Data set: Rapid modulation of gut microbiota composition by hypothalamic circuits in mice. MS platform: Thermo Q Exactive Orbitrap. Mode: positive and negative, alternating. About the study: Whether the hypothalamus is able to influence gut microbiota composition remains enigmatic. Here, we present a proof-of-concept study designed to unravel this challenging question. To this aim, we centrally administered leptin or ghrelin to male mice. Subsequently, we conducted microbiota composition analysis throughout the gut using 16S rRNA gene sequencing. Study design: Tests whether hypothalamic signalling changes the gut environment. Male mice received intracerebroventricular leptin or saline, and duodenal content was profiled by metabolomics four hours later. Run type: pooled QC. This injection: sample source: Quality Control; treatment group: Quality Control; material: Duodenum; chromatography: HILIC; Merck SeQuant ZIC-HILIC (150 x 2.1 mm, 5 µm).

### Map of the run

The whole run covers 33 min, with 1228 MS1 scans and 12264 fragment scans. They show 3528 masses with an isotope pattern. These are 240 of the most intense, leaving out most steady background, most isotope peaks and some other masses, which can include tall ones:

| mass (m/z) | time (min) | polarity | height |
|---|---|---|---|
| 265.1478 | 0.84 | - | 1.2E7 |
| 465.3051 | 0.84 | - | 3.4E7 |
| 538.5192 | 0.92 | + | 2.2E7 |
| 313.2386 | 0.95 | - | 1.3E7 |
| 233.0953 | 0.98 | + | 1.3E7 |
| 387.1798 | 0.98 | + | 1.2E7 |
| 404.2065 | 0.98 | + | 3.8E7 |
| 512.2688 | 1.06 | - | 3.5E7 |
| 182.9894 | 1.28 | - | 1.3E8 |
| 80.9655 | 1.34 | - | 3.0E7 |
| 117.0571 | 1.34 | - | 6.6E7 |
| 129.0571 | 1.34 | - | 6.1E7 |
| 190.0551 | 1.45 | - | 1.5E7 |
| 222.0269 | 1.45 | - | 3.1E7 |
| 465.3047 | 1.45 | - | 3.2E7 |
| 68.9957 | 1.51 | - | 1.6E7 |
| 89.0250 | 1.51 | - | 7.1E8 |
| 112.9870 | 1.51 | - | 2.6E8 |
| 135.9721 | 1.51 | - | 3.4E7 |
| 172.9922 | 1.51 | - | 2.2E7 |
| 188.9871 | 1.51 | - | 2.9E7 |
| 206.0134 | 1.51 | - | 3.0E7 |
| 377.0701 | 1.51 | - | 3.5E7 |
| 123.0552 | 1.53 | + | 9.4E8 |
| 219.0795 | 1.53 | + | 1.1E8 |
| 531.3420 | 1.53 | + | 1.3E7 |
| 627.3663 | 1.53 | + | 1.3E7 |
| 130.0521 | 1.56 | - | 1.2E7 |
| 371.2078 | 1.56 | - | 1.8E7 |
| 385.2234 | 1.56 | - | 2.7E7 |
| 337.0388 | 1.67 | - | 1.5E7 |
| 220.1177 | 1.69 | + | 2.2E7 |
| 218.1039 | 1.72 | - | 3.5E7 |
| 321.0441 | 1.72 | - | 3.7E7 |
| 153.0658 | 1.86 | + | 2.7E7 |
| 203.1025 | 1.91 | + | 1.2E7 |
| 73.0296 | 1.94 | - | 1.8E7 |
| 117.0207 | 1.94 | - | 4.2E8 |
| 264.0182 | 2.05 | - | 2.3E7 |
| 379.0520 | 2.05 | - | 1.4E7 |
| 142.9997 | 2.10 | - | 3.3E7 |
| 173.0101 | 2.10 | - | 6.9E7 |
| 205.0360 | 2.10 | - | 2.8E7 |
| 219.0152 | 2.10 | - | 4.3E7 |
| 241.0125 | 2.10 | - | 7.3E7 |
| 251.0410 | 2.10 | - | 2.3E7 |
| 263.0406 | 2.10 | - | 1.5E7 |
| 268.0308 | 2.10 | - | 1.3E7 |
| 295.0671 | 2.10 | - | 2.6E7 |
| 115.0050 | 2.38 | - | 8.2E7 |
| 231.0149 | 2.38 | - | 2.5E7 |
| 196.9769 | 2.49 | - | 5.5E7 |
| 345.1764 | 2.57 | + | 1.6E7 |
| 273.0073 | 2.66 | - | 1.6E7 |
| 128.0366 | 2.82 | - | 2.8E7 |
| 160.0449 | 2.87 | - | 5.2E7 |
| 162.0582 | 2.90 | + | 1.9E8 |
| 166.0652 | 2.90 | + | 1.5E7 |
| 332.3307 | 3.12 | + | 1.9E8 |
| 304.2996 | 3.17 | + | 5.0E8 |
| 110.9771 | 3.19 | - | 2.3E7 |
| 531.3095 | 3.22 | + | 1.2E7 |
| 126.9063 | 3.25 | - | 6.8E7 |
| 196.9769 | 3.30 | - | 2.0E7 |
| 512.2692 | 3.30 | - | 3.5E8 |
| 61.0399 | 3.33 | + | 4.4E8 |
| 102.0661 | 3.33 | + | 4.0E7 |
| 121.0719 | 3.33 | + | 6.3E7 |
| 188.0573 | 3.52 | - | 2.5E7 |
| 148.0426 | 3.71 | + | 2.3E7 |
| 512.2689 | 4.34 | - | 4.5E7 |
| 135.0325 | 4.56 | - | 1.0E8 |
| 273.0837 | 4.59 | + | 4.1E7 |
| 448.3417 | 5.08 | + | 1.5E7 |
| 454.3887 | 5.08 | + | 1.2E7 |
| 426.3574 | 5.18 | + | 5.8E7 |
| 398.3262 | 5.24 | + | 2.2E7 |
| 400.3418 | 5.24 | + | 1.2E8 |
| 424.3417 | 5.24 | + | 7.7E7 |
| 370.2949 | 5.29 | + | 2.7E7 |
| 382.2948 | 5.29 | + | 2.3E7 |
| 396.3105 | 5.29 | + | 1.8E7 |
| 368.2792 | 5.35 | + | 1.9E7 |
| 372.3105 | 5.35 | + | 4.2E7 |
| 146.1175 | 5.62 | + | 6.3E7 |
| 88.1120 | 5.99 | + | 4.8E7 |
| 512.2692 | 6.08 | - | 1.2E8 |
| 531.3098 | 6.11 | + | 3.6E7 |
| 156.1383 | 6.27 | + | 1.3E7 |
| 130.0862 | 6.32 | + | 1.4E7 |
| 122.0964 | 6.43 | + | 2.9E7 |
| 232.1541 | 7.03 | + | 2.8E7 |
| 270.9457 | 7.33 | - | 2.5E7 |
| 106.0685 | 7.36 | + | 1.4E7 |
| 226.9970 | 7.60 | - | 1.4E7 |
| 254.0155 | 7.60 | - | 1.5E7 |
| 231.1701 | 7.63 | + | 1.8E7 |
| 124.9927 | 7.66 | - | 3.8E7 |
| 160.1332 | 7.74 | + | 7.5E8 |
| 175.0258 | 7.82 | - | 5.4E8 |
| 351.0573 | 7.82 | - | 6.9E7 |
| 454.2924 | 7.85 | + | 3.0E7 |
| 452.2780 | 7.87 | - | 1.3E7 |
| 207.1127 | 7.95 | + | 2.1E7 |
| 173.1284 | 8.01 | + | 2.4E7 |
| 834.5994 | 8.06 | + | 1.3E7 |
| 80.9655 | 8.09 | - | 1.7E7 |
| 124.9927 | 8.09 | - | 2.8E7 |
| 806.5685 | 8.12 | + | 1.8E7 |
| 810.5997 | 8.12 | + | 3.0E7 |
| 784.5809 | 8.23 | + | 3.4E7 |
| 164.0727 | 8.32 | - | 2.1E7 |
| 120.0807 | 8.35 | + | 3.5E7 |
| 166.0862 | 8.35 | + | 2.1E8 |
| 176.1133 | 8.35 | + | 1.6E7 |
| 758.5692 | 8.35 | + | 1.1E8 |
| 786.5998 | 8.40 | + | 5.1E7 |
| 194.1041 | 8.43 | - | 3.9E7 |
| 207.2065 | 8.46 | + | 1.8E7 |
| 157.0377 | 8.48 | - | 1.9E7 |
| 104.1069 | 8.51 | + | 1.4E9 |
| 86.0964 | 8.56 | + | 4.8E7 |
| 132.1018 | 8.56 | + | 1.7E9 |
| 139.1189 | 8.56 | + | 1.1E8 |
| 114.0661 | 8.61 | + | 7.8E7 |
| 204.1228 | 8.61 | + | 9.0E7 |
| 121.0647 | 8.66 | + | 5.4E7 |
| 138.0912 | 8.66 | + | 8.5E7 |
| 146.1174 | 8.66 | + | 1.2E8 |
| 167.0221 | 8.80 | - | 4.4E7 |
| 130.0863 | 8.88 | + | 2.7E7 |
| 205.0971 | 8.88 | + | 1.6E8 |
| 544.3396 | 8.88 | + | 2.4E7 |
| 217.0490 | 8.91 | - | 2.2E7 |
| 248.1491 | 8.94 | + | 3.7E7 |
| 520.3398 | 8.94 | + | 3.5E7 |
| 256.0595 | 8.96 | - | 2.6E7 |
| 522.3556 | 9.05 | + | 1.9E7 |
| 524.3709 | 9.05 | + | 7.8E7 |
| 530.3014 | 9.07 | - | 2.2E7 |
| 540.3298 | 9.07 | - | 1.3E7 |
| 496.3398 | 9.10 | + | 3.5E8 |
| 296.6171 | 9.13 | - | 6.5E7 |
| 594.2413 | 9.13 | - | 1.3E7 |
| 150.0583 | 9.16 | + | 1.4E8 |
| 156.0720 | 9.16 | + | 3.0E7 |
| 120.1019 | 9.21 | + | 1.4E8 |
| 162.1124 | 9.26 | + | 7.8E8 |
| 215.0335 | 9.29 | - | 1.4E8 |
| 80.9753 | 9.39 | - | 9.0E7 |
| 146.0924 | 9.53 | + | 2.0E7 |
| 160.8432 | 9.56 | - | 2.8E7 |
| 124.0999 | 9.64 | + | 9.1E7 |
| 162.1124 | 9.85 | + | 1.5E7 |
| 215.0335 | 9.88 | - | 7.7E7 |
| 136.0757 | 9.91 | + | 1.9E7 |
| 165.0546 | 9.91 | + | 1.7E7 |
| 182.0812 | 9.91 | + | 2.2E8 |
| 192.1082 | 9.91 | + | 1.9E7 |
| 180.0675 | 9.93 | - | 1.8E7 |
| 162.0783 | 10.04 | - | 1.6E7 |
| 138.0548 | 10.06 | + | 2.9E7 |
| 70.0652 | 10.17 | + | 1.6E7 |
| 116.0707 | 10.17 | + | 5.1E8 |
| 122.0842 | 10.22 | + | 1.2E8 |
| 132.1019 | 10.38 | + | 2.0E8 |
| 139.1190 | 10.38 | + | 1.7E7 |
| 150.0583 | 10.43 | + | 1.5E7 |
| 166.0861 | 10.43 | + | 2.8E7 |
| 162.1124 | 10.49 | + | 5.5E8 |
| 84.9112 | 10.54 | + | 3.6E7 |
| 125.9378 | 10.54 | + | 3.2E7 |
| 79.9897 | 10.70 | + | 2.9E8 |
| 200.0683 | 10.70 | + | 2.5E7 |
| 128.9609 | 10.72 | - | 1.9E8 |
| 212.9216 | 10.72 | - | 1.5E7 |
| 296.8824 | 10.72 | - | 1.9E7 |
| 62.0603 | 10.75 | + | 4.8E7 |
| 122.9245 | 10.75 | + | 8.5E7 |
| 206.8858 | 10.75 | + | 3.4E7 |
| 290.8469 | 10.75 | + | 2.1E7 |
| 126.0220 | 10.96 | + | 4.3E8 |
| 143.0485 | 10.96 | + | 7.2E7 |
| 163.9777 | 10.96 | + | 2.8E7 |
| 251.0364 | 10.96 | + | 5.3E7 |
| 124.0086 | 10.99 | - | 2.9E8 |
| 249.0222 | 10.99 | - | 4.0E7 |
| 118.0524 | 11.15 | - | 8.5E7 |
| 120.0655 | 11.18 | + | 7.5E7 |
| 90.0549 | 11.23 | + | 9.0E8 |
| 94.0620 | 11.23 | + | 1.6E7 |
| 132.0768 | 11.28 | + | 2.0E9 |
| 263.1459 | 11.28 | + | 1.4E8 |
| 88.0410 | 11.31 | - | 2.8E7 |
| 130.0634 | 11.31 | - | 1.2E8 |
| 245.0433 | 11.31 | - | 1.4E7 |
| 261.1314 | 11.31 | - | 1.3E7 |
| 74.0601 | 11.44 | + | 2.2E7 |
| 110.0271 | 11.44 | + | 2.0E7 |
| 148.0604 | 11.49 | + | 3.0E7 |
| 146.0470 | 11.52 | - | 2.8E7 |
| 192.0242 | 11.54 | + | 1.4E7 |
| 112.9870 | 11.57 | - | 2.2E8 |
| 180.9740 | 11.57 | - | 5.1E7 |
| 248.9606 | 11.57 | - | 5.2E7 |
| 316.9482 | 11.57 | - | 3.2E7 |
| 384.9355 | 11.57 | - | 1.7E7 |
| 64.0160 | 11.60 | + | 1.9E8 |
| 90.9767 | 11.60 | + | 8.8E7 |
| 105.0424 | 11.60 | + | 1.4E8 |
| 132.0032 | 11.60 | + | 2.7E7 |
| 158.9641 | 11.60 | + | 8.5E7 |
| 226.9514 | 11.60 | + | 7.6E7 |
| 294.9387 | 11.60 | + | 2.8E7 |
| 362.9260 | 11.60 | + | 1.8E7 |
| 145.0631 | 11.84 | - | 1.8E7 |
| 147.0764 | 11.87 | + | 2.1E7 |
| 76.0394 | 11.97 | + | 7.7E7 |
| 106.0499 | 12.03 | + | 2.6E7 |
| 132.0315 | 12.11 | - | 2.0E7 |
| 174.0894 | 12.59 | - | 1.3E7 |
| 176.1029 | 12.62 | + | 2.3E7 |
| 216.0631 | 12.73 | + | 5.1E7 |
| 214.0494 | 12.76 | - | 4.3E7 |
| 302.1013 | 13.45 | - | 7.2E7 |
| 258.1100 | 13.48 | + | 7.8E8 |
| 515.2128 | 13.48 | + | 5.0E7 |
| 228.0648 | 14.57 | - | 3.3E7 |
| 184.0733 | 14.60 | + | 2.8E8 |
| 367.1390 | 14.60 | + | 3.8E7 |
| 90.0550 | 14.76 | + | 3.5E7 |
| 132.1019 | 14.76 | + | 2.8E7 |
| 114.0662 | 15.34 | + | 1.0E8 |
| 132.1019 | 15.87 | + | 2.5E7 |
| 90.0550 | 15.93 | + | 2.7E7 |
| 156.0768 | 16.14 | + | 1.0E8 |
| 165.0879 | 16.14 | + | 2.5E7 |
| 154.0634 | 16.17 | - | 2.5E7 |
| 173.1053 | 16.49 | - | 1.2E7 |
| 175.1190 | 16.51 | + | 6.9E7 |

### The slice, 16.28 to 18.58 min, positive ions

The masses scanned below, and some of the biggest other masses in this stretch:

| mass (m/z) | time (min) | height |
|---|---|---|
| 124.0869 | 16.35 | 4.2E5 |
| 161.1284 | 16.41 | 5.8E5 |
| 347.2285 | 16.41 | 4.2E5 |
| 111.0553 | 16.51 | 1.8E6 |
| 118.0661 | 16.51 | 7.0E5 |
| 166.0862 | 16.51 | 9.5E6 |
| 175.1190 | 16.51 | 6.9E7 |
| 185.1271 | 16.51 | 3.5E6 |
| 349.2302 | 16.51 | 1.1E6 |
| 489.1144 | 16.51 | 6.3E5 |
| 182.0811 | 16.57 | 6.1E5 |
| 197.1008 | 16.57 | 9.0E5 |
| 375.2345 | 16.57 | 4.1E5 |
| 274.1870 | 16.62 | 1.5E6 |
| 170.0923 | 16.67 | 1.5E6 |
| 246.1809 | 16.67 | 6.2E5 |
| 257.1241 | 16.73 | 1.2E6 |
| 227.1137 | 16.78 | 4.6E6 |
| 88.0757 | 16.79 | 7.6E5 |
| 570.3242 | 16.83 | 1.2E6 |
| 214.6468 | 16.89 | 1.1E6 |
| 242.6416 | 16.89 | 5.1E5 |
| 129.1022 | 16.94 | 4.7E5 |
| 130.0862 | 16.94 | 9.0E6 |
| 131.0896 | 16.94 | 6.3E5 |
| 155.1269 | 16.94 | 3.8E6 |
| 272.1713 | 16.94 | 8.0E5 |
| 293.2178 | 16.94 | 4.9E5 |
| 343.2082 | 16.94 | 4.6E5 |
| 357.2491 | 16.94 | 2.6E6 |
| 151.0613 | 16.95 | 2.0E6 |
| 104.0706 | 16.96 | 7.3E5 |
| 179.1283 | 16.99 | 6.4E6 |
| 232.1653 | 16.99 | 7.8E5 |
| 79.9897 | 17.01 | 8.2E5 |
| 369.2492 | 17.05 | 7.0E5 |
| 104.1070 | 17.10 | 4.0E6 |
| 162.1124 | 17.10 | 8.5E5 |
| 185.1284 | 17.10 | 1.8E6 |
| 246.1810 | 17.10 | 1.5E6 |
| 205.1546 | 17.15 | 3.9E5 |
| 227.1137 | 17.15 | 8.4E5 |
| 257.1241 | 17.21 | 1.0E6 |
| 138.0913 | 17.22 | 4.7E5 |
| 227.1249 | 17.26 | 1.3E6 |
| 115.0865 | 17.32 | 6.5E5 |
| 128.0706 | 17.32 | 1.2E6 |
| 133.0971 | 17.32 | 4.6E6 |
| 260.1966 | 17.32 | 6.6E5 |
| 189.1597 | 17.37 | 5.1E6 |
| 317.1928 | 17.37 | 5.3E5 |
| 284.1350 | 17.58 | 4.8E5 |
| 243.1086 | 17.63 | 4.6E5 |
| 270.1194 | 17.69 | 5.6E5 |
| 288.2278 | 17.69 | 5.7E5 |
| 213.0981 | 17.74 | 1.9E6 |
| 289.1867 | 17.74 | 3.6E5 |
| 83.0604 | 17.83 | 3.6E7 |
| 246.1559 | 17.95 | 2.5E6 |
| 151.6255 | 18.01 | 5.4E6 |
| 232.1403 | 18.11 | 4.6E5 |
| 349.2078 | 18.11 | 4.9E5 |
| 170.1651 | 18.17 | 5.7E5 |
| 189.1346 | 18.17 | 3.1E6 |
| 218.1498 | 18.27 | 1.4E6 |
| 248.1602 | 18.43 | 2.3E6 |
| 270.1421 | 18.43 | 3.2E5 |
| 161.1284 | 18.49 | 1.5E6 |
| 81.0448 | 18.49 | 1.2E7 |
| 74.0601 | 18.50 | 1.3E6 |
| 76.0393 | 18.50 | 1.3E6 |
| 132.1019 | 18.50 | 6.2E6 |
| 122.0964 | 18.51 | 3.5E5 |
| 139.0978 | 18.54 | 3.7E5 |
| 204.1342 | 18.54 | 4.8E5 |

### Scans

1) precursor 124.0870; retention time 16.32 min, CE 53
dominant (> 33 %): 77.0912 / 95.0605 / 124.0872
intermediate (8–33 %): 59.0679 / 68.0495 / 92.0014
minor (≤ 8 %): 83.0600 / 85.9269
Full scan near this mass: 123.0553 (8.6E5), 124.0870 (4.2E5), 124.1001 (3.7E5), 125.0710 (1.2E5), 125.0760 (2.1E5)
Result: Ion formula C6H10N3+; adduct and structure open. The spectrum may be mixed.

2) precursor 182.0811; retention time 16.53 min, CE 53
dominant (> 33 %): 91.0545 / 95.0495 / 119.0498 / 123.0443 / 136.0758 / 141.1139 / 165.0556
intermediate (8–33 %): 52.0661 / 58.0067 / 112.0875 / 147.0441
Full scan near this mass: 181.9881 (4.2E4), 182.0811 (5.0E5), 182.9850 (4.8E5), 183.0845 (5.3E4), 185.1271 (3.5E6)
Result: [M+H]+ of C9H11NO3; probably Tyrosine, NC(Cc1ccc(O)cc1)C(=O)O or a near isomer. Confidence 0.87. Likely class: Carboxylic acids and derivatives.
Ranked candidates for C9H11NO3 [M+H]+:
  Tyrosine, NC(Cc1ccc(O)cc1)C(=O)O (0.44)
  something else (0.56)
Fragment ions:
  m/z 91.0545 C7H7+ loss of C2H5NO3
  m/z 95.0495 C6H7O+ loss of C3H5NO2
  m/z 119.0498 C8H7O+ loss of CH5NO2
  m/z 123.0443 C7H7O2+ loss of C2H5NO
  m/z 136.0758 C8H10NO+ loss of CH2O2
  m/z 147.0441 C9H7O2+ loss of H2O + NH3
  m/z 165.0556 C9H9O3+ loss of NH3

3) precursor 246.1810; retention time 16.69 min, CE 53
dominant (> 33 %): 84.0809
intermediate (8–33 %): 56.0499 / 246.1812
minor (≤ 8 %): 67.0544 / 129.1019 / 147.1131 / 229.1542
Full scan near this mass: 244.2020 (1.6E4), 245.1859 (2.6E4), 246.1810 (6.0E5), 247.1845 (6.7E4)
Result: C11H24N3O3+; most likely C11H23N3O3 as [M+H]+. No structure assigned. Confidence 0.99. Likely class: Carboxylic acids and derivatives.
Fragment ions:
  m/z 56.0499 C3H6N+
  m/z 84.0809 C5H10N+
  m/z 129.1019 C6H13N2O+
  m/z 147.1131 C6H15N2O2+ loss of C5H9NO
  m/z 229.1542 C11H21N2O3+ loss of NH3
  m/z 246.1812 C11H24N3O3+ (precursor)

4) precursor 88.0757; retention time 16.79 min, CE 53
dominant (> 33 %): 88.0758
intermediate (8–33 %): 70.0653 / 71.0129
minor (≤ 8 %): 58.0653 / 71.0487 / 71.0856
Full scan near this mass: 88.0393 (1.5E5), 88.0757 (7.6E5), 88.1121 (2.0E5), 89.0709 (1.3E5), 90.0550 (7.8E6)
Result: C4H10NO+; most likely C4H9NO as [M+H]+. No structure assigned. Confidence 0.92.
Ranked candidates for C4H9NO [M+H]+:
  2-(1-Aziridinyl)ethanol, OCCN1CC1 (0.15)
  pyrrolidin-3-ol, OC1CCNC1 (0.06)
  Morpholine, C1COCCN1 (0.06)
  3-aminobutan-2-one, CC(=O)C(C)N (0.04)
  something else (0.69)
Fragment ions:
  m/z 58.0653 C3H8N+ loss of CH2O
  m/z 70.0653 C4H8N+ loss of H2O
  m/z 71.0487 C4H7O+ loss of NH3
  m/z 88.0758 C4H10NO+ (precursor)

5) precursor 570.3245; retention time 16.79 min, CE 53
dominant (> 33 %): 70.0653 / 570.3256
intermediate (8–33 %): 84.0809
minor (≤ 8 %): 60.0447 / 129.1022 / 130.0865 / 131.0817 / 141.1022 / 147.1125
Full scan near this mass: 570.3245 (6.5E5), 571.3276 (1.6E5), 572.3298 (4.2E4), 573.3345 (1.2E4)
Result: Ion formula C25H44N7O8+; adduct and structure open. Confidence 0.96. Likely class: Polypeptides.
Fragment ions:
  m/z 60.0447 C2H6NO+
  m/z 70.0653 C4H8N+
  m/z 84.0809 C5H10N+
  m/z 130.0865 C6H12NO2+
  m/z 141.1022 C7H13N2O+
  m/z 147.1125 C6H15N2O2+
  m/z 570.3256 C25H44N7O8+ (precursor)

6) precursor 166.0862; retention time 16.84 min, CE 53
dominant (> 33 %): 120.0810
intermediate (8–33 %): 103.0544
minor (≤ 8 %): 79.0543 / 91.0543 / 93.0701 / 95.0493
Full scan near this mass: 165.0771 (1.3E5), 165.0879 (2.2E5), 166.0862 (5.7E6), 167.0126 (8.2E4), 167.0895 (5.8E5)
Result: Phenylalanine, C9H11NO2, [M+H]+, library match (level 2). SMILES c1cccc(CC(N)C(=O)O)c1. Class: Organic acids and derivatives > Carboxylic acids and derivatives.
Fragment ions:
  m/z 79.0543 C6H7+ (piece *c1ccccc1)
  m/z 91.0543 C7H7+ benzyl/tropylium
  m/z 93.0701 C7H9+ (piece *Cc1ccccc1)
  m/z 95.0493 C6H7O+ loss of C3H5NO
  m/z 103.0544 C8H7+ loss of CH5NO2
  m/z 120.0810 C8H10N+ phenylalanine immonium

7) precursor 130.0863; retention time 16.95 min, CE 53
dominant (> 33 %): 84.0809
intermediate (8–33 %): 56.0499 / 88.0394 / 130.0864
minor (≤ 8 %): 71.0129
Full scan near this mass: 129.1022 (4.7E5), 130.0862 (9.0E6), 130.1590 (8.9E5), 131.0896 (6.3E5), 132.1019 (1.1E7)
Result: C6H12NO2+; most likely C6H11NO2 as [M+H]+. No structure assigned. Confidence 0.99.
Ranked candidates for C6H11NO2 [M+H]+:
  Pipecolic acid, O=C(O)C1CCCCN1 (0.34)
  2-iminohexanoic acid, CCCCC(=N)C(=O)O (0.04)
  something else (0.62)
Fragment ions:
  m/z 56.0499 C3H6N+ loss of C3H6O2
  m/z 71.0129 C3H3O2+ loss of C3H9N
  m/z 84.0809 C5H10N+ loss of CH2O2
  m/z 88.0394 C3H6NO2+ loss of C3H6
  m/z 130.0864 C6H12NO2+ (precursor)

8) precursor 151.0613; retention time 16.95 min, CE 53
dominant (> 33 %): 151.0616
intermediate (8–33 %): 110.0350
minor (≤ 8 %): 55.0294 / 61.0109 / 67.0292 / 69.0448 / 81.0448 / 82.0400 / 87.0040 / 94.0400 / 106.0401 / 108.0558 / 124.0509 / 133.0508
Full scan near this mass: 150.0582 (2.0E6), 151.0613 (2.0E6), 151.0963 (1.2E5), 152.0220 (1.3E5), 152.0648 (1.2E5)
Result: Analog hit: Hypoxanthine | O=c1[nH]cnc2[nH]cnc12 | [M+H]+ | delta +14.0157 | +CH2. Likely C6H6N4O, observed as [M+H]+. Treat the relationship as a lead only.
Fragment ions:
  m/z 55.0294 C2H3N2+ loss of C4H4N2O
  m/z 67.0292 C3H3N2+ loss of C3H4N2O
  m/z 69.0448 C3H5N2+ loss of C3H2N2O
  m/z 81.0448 C4H5N2+ loss of C2H2N2O
  m/z 82.0400 C3H4N3+ loss of C3H3NO
  m/z 94.0400 C4H4N3+ loss of C2H3NO
  m/z 106.0401 C5H4N3+ loss of CH3NO
  m/z 108.0558 C5H6N3+ loss of HNCO
  m/z 110.0350 C4H4N3O+ loss of C2H3N
  m/z 124.0509 C5H6N3O+ loss of HCN
  m/z 133.0508 C6H5N4+ loss of H2O
  m/z 151.0616 C6H7N4O+ (precursor)

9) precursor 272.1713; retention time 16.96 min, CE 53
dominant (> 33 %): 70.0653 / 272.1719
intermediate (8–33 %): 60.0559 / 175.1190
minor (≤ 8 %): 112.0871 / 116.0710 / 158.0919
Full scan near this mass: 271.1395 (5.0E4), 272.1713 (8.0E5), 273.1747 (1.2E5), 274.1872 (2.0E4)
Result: C11H22N5O3+; most likely C11H21N5O3 as [M+H]+. No structure assigned. Confidence 0.98. Likely class: Carboxylic acids and derivatives.
Ranked candidates for C11H21N5O3 [M+H]+:
  NC(N)=NCCCC(N)C(=O)N1CCCC1C(=O)O (0.40)
  Prolylarginine, N=C(N)NCCCC(NC(=O)C1CCCN1)C(=O)O (0.07)
  something else (0.53)
Fragment ions:
  m/z 70.0653 C4H8N+
  m/z 116.0710 C5H10NO2+
  m/z 175.1190 C6H15N4O2+ loss of C5H7NO
  m/z 272.1719 C11H22N5O3+ (precursor)

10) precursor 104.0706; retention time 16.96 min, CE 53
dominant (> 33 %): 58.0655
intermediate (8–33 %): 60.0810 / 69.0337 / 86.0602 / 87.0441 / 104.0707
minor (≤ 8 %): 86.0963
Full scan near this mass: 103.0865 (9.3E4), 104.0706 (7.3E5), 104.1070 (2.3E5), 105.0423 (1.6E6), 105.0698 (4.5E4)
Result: C4H10NO2+; most likely C4H9NO2 as [M+H]+. No structure assigned. Confidence 0.88.
Fragment ions:
  m/z 58.0655 C3H8N+ loss of CH2O2
  m/z 60.0810 C3H10N+ loss of CO2
  m/z 69.0337 C4H5O+ loss of H2O + NH3
  m/z 86.0602 C4H8NO+ loss of H2O
  m/z 87.0441 C4H7O2+ loss of NH3
  m/z 104.0707 C4H10NO2+ (precursor)

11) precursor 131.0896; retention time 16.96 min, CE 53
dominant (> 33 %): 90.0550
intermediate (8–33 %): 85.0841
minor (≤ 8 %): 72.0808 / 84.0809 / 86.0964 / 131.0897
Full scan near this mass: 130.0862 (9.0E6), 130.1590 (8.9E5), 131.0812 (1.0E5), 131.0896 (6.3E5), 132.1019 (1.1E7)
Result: Tentatively 2-(prop-1-en-2-ylamino)propanoic acid, C=C(C)NC(C)C(=O)O (C6H11NO2, [M+H]+). Confidence 0.62. Likely class: Carboxylic acids and derivatives. What was isolated is the M+1 isotope of that ion.

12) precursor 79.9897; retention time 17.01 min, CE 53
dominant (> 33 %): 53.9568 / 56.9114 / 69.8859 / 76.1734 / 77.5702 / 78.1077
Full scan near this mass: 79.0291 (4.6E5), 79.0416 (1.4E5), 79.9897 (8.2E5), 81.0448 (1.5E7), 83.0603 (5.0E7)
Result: Reads as inorganic or metal-containing ion. Confidence 0.65.

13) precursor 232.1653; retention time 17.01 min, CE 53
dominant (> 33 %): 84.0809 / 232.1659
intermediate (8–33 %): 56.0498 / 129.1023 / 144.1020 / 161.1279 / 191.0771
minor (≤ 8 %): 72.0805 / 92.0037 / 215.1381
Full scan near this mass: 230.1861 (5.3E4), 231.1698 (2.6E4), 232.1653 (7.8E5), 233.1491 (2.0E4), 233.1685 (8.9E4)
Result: C10H22N3O3+; most likely C10H21N3O3 as [M+H]+. No structure assigned. Confidence 0.95.
Ranked candidates for C10H21N3O3 [M+H]+:
  COC(=O)C(CCCCN)NC(=O)C(C)N (in silico) (0.18)
  something else (0.82)
Fragment ions:
  m/z 56.0498 C3H6N+
  m/z 84.0809 C5H10N+
  m/z 129.1023 C6H13N2O+
  m/z 144.1020 C7H14NO2+ loss of C3H8N2O
  m/z 161.1279 C7H17N2O2+ loss of C3H5NO
  m/z 232.1659 C10H22N3O3+ (precursor)

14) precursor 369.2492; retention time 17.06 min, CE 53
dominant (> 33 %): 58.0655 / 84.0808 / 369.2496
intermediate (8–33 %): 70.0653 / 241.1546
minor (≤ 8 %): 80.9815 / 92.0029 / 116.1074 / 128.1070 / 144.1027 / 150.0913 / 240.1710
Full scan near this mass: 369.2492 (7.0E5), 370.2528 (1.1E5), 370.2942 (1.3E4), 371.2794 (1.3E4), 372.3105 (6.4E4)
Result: Ion formula probably C18H33N4O4+. Confidence 0.77.
Fragment ions:
  m/z 58.0655 C3H8N+
  m/z 70.0653 C4H8N+
  m/z 84.0808 C5H10N+
  m/z 116.1074 C6H14NO+
  m/z 128.1070 C7H14NO+
  m/z 144.1027 C7H14NO2+
  m/z 150.0913 C9H12NO+
  m/z 241.1546 C12H21N2O3+
  m/z 369.2496 C18H33N4O4+ (precursor)

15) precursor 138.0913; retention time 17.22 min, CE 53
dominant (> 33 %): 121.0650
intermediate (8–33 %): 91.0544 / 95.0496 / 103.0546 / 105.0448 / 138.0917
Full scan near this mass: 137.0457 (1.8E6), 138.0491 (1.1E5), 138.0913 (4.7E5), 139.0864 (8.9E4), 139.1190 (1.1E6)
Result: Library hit: Tyramine; C8H11NO; [M+H]+; NCCc1ccc(O)cc1. Alternative with the same formula: m-Tyramine (NCCc1cccc(O)c1).
Fragment ions:
  m/z 91.0544 C7H7+ loss of CH5NO
  m/z 95.0496 C6H7O+ loss of C2H5N
  m/z 103.0546 C8H7+ loss of H2O + NH3
  m/z 121.0650 C8H9O+ loss of NH3
  m/z 138.0917 C8H12NO+ (precursor)

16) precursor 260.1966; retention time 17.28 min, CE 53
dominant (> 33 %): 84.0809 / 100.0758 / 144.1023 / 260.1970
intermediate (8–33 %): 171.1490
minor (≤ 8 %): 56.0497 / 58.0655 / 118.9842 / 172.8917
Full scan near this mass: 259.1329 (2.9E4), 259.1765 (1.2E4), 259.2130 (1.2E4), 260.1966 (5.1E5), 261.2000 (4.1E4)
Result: C12H26N3O3+; most likely C12H25N3O3 as [M+H]+. No structure assigned. Confidence 0.99.
Ranked candidates for C12H25N3O3 [M+H]+:
  CC(=O)NCCCNCCCCNCCC(=O)O (in silico) (0.22)
  something else (0.78)
Fragment ions:
  m/z 58.0655 C3H8N+
  m/z 84.0809 C5H10N+
  m/z 100.0758 C5H10NO+
  m/z 144.1023 C7H14NO2+
  m/z 171.1490 C9H19N2O+ loss of C3H7NO2
  m/z 260.1970 C12H26N3O3+ (precursor)

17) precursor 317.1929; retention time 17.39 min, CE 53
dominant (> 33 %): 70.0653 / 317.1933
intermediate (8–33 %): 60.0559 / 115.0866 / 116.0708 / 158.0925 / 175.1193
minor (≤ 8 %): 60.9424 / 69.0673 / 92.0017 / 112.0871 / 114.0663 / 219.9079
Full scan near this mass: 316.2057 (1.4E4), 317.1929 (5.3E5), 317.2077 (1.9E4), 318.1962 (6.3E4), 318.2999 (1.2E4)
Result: Ion formula C12H25N6O4+; adduct and structure open. Confidence 0.99.
Fragment ions:
  m/z 70.0653 C4H8N+
  m/z 112.0871 C5H10N3+
  m/z 114.0663 C4H8N3O+
  m/z 115.0866 C5H11N2O+
  m/z 116.0708 C5H10NO2+
  m/z 158.0925 C6H12N3O2+
  m/z 175.1193 C6H15N4O2+
  m/z 317.1933 C12H25N6O4+ (precursor)

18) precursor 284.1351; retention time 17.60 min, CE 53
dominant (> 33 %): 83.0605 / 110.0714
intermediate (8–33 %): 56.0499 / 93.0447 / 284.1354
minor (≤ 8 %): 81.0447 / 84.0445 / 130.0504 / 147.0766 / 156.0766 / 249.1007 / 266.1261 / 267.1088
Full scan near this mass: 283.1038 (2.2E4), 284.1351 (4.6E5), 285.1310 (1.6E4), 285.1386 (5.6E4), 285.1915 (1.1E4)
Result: C11H18N5O4+; most likely C11H17N5O4 as [M+H]+. No structure assigned. Confidence 1.00.
Ranked candidates for C11H17N5O4 [M+H]+:
  Histidylglutamine, NC(=O)CCC(NC(=O)C(N)Cc1c[nH]cn1)C(=O)O (0.45)
  something else (0.55)
Fragment ions:
  m/z 56.0499 C3H6N+
  m/z 81.0447 C4H5N2+
  m/z 83.0605 C4H7N2+
  m/z 84.0445 C4H6NO+
  m/z 93.0447 C5H5N2+
  m/z 110.0714 C5H8N3+
  m/z 130.0504 C5H8NO3+
  m/z 156.0766 C6H10N3O2+
  m/z 267.1088 C11H15N4O4+ loss of NH3
  m/z 284.1354 C11H18N5O4+ (precursor)

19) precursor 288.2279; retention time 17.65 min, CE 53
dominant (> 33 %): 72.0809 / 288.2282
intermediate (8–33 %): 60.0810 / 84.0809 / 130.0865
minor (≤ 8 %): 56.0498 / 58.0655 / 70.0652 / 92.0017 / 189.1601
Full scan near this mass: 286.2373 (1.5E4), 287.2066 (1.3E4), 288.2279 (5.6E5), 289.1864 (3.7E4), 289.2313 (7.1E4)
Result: Ion formula probably C14H30N3O3+. Confidence 0.50.
Fragment ions:
  m/z 56.0498 C3H6N+
  m/z 58.0655 C3H8N+
  m/z 60.0810 C3H10N+
  m/z 70.0652 C4H8N+
  m/z 72.0809 C4H10N+
  m/z 84.0809 C5H10N+
  m/z 130.0865 C6H12NO2+
  m/z 189.1601 C9H21N2O2+ loss of C5H9NO
  m/z 288.2282 C14H30N3O3+ (precursor)

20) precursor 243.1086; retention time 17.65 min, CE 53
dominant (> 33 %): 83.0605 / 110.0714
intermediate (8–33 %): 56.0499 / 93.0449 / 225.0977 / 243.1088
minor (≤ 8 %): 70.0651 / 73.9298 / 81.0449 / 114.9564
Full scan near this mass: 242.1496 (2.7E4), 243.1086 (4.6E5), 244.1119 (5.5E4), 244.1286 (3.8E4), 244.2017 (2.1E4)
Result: Ion formula C9H15N4O4+; adduct and structure open. Confidence 1.00. Likely class: Carboxylic acids and derivatives.
Fragment ions:
  m/z 56.0499 C3H6N+
  m/z 70.0651 C4H8N+
  m/z 81.0449 C4H5N2+
  m/z 83.0605 C4H7N2+
  m/z 93.0449 C5H5N2+
  m/z 110.0714 C5H8N3+
  m/z 225.0977 C9H13N4O3+ loss of H2O
  m/z 243.1088 C9H15N4O4+ (precursor)

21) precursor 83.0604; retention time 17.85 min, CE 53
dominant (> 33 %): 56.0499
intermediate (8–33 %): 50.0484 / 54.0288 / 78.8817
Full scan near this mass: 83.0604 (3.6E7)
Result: Ion formula C4H7N2+; adduct and structure open. Possibly formed in the source. Confidence 1.00.
Fragment ions:
  m/z 56.0499 C3H6N+ loss of HCN

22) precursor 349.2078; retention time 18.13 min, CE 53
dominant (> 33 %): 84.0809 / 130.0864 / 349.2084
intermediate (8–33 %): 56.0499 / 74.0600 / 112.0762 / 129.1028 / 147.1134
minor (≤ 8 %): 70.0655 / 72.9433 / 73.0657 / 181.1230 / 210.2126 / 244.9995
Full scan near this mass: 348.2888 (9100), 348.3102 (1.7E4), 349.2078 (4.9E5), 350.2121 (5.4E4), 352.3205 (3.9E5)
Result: C14H29N4O6+; most likely C14H28N4O6 as [M+H]+. No structure assigned. Confidence 0.96. Likely class: Polypeptides.
Ranked candidates for C14H28N4O6 [M+H]+:
  Thr-Thr-Lys, CC(O)C(N)C(=O)NC(C(=O)NC(CCCCN)C(=O)O)C(C)O (0.47)
  Thr-Lys-Thr, CC(O)C(N)C(=O)NC(CCCCN)C(=O)NC(C(=O)O)C(C)O (0.04)
  something else (0.49)
Fragment ions:
  m/z 56.0499 C3H6N+
  m/z 70.0655 C4H8N+
  m/z 74.0600 C3H8NO+
  m/z 84.0809 C5H10N+
  m/z 112.0762 C6H10NO+
  m/z 129.1028 C6H13N2O+
  m/z 130.0864 C6H12NO2+
  m/z 147.1134 C6H15N2O2+
  m/z 181.1230 C11H17O2+
  m/z 349.2084 C14H29N4O6+ (precursor)

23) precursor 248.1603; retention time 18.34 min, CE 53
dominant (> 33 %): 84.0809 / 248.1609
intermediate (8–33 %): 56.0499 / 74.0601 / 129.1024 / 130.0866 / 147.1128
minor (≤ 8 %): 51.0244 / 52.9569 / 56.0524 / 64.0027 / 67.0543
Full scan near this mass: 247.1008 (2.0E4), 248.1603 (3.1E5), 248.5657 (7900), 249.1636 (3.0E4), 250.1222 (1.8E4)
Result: [M+H]+ of C10H21N3O4; probably Thr-Lys, CC(O)C(N)C(=O)NC(CCCCN)C(=O)O or a near isomer. Confidence 0.72. Likely class: Carboxylic acids and derivatives.
Fragment ions:
  m/z 56.0499 C3H6N+
  m/z 74.0601 C3H8NO+
  m/z 84.0809 C5H10N+
  m/z 129.1024 C6H13N2O+
  m/z 130.0866 C6H12NO2+
  m/z 147.1128 C6H15N2O2+
  m/z 248.1609 C10H22N3O4+ (precursor)

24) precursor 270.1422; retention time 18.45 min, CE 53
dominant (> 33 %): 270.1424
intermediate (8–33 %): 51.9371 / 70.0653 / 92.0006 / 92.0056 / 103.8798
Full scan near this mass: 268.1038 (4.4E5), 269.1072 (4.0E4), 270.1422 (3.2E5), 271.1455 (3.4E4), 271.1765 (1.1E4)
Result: Appears at about the same time as scan 23, and together they fit one molecule, C10H21N3O4, as [M+H]+ there and [M+Na]+ here. The ion is then C10H21N3NaO4+.

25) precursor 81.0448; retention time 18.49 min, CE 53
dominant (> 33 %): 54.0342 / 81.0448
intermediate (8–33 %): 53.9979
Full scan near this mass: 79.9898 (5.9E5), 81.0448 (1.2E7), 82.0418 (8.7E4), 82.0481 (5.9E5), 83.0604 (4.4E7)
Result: Ion formula C4H5N2+; adduct and structure open. Possibly formed in the source. Confidence 0.98.
Fragment ions:
  m/z 54.0342 C3H4N+ loss of HCN
  m/z 81.0448 C4H5N2+ (precursor)

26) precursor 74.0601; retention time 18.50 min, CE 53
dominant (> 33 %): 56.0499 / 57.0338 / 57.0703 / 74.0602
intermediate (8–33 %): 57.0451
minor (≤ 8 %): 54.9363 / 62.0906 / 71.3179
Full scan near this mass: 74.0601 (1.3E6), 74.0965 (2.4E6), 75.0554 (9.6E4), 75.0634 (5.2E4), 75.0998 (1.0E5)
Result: C3H8NO+; most likely C3H7NO as [M+H]+. No structure assigned. A better scan would help confirm this. Confidence 0.91. The spectrum may be mixed.
Ranked candidates for C3H7NO [M+H]+:
  Propanamide, CCC(N)=O (0.28)
  Aminoacetone, CC(=O)CN (0.12)
  N-Methylacetamide, CNC(C)=O (0.12)
  Acetone oxime, CC(C)=NO (0.03)
  2-(methylamino)acetaldehyde, CNCC=O (0.03)
  something else (0.42)
Fragment ions:
  m/z 56.0499 C3H6N+ loss of H2O
  m/z 57.0338 C3H5O+ loss of NH3
  m/z 74.0602 C3H8NO+ (precursor)

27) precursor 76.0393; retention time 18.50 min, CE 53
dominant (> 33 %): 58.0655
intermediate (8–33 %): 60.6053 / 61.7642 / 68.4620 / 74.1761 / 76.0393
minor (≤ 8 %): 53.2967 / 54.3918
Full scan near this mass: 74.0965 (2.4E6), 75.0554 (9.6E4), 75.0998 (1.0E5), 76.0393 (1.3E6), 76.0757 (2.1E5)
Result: Ion formula C2H6NO2+; adduct and structure open. A better scan would help confirm this. Much of the strong signal is not assigned to this ion.

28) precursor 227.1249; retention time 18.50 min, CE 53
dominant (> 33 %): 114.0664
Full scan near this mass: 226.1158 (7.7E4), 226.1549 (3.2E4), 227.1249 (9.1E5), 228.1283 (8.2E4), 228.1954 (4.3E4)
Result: Ion formula C8H15N6O2+; adduct and structure open. A better scan would help confirm this. Confidence 0.96.
Fragment ions:
  m/z 114.0664 C4H8N3O+

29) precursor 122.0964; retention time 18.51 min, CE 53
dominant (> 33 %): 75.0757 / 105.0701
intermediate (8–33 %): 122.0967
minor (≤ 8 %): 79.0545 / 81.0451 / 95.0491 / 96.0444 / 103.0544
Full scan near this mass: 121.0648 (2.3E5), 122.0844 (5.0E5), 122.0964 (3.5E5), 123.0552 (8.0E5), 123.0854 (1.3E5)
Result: Ion formula C8H12N+; adduct and structure open. The spectrum may be mixed.

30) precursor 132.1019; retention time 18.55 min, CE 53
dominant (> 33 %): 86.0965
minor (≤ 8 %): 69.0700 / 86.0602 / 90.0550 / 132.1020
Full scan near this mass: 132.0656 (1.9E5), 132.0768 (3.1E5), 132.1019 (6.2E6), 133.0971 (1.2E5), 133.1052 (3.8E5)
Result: [M+H]+ of C6H13NO2; a weak lead is Leucine, CC(C)CC(N)C(=O)O or something close to it. Confidence 0.55. Likely class: Carboxylic acids and derivatives.
Fragment ions:
  m/z 69.0700 C5H9+ loss of CH5NO2
  m/z 86.0965 C5H12N+ loss of CH2O2
  m/z 90.0550 C3H8NO2+ loss of C3H6
  m/z 132.1020 C6H14NO2+ (precursor)

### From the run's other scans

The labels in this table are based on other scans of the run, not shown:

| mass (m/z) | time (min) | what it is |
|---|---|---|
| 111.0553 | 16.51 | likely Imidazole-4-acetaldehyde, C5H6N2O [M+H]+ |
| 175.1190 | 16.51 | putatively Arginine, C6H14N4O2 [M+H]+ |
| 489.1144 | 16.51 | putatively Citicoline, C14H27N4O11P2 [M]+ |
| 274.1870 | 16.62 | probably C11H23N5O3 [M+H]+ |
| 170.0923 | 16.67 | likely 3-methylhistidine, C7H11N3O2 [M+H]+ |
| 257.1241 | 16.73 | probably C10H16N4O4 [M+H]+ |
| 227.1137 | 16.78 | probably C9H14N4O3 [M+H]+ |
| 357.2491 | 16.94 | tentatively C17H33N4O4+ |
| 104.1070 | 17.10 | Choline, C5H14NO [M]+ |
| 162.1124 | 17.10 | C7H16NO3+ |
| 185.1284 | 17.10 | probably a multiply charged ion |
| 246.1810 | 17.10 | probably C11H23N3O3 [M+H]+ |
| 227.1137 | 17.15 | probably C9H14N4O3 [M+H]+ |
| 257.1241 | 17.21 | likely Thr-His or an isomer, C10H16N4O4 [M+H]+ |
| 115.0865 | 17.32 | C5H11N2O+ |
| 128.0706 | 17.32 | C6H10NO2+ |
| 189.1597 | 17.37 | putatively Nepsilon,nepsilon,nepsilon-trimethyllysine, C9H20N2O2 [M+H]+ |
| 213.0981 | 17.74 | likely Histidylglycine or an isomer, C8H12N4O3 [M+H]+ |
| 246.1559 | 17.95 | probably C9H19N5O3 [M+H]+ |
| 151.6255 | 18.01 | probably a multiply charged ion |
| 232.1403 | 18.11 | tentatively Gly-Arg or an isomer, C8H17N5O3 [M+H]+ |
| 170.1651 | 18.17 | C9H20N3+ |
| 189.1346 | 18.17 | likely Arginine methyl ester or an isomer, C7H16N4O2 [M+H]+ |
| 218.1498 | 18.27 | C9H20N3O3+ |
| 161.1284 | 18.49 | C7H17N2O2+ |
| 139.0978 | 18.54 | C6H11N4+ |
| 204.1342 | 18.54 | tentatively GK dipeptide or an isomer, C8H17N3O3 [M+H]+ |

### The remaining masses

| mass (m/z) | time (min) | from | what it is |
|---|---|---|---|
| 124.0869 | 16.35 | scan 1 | probably C6H10N3+ (the spectrum may be mixed) |
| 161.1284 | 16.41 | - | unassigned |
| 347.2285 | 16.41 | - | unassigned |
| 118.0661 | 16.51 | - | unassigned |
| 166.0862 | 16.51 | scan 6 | putatively Phenylalanine, C9H11NO2 [M+H]+ |
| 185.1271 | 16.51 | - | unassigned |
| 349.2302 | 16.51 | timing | probably [2M+H]+ of the molecule that gives 175.1190 (putatively Arginine) |
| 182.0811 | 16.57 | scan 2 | likely Tyrosine or an isomer, C9H11NO3 [M+H]+ |
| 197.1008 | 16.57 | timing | probably [M+Na]+ of the molecule that gives 175.1190 (putatively Arginine) |
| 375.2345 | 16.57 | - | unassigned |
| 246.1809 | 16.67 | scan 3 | probably C11H23N3O3 [M+H]+ |
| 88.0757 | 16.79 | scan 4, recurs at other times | probably C4H9NO [M+H]+ (perhaps background, or a peak's tail) |
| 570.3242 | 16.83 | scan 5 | C25H44N7O8+ |
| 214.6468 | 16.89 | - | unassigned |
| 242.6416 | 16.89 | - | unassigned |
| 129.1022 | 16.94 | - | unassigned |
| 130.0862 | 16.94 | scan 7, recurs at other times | probably C6H11NO2 [M+H]+ (perhaps background, or a peak's tail) |
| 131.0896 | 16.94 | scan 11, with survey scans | probably an isotope peak of 130.0862 |
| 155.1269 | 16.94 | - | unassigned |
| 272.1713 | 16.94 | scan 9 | probably C11H21N5O3 [M+H]+ |
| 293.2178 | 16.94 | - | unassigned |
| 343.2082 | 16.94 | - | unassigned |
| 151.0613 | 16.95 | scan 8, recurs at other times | probably C6H6N4O [M+H]+ (perhaps background, or a peak's tail) |
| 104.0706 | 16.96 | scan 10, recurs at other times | probably C4H9NO2 [M+H]+ (perhaps background, or a peak's tail) |
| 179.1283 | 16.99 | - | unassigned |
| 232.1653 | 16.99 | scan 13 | probably C10H21N3O3 [M+H]+ |
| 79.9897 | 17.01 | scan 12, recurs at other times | probably an inorganic or metal-containing ion (perhaps background, or a peak's tail) |
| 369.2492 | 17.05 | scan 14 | tentatively C18H33N4O4+ |
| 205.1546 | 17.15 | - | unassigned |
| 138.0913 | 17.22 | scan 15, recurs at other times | putatively Tyramine or an isomer, C8H11NO [M+H]+ (perhaps background, or a peak's tail) |
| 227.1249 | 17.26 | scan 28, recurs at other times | probably C8H15N6O2+ (perhaps background, or a peak's tail) |
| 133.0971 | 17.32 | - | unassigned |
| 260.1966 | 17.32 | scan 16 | probably C12H25N3O3 [M+H]+ |
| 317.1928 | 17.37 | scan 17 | C12H25N6O4+ |
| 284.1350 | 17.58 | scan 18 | probably C11H17N5O4 [M+H]+ |
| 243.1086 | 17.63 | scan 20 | C9H15N4O4+ |
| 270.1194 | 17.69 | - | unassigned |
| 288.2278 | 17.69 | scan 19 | tentatively C14H30N3O3+ |
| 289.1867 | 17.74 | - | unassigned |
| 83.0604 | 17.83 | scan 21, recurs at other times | C4H7N2+ (perhaps background, or a peak's tail) |
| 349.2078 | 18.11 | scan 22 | probably C14H28N4O6 [M+H]+ |
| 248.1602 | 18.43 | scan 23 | likely Thr-Lys or an isomer, C10H21N3O4 [M+H]+ |
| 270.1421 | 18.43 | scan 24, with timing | probably [M+Na]+ of the molecule that gives 248.1602 (likely Thr-Lys or an isomer) |
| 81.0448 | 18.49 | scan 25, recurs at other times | C4H5N2+ (perhaps background, or a peak's tail) |
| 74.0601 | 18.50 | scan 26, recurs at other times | probably C3H7NO [M+H]+ (the spectrum may be mixed) (perhaps background, or a peak's tail) |
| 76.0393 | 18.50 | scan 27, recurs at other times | probably C2H6NO2+ (the spectrum may be mixed) (perhaps background, or a peak's tail) |
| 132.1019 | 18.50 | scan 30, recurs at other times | tentatively Leucine or an isomer, C6H13NO2 [M+H]+ (perhaps background, or a peak's tail) |
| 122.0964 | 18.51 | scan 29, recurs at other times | probably C8H12N+ (the spectrum may be mixed) (perhaps background, or a peak's tail) |

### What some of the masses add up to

- At 16.51 min, 3 masses probably come from one molecule, putatively Arginine (C6H14N4O2): 175.1190 [M+H]+, 197.1008 [M+Na]+ and 349.2302 [2M+H]+.
- At 18.43 min, 2 masses probably come from one molecule, likely Thr-Lys or an isomer (C10H21N3O4): 248.1602 [M+H]+ and 270.1421 [M+Na]+.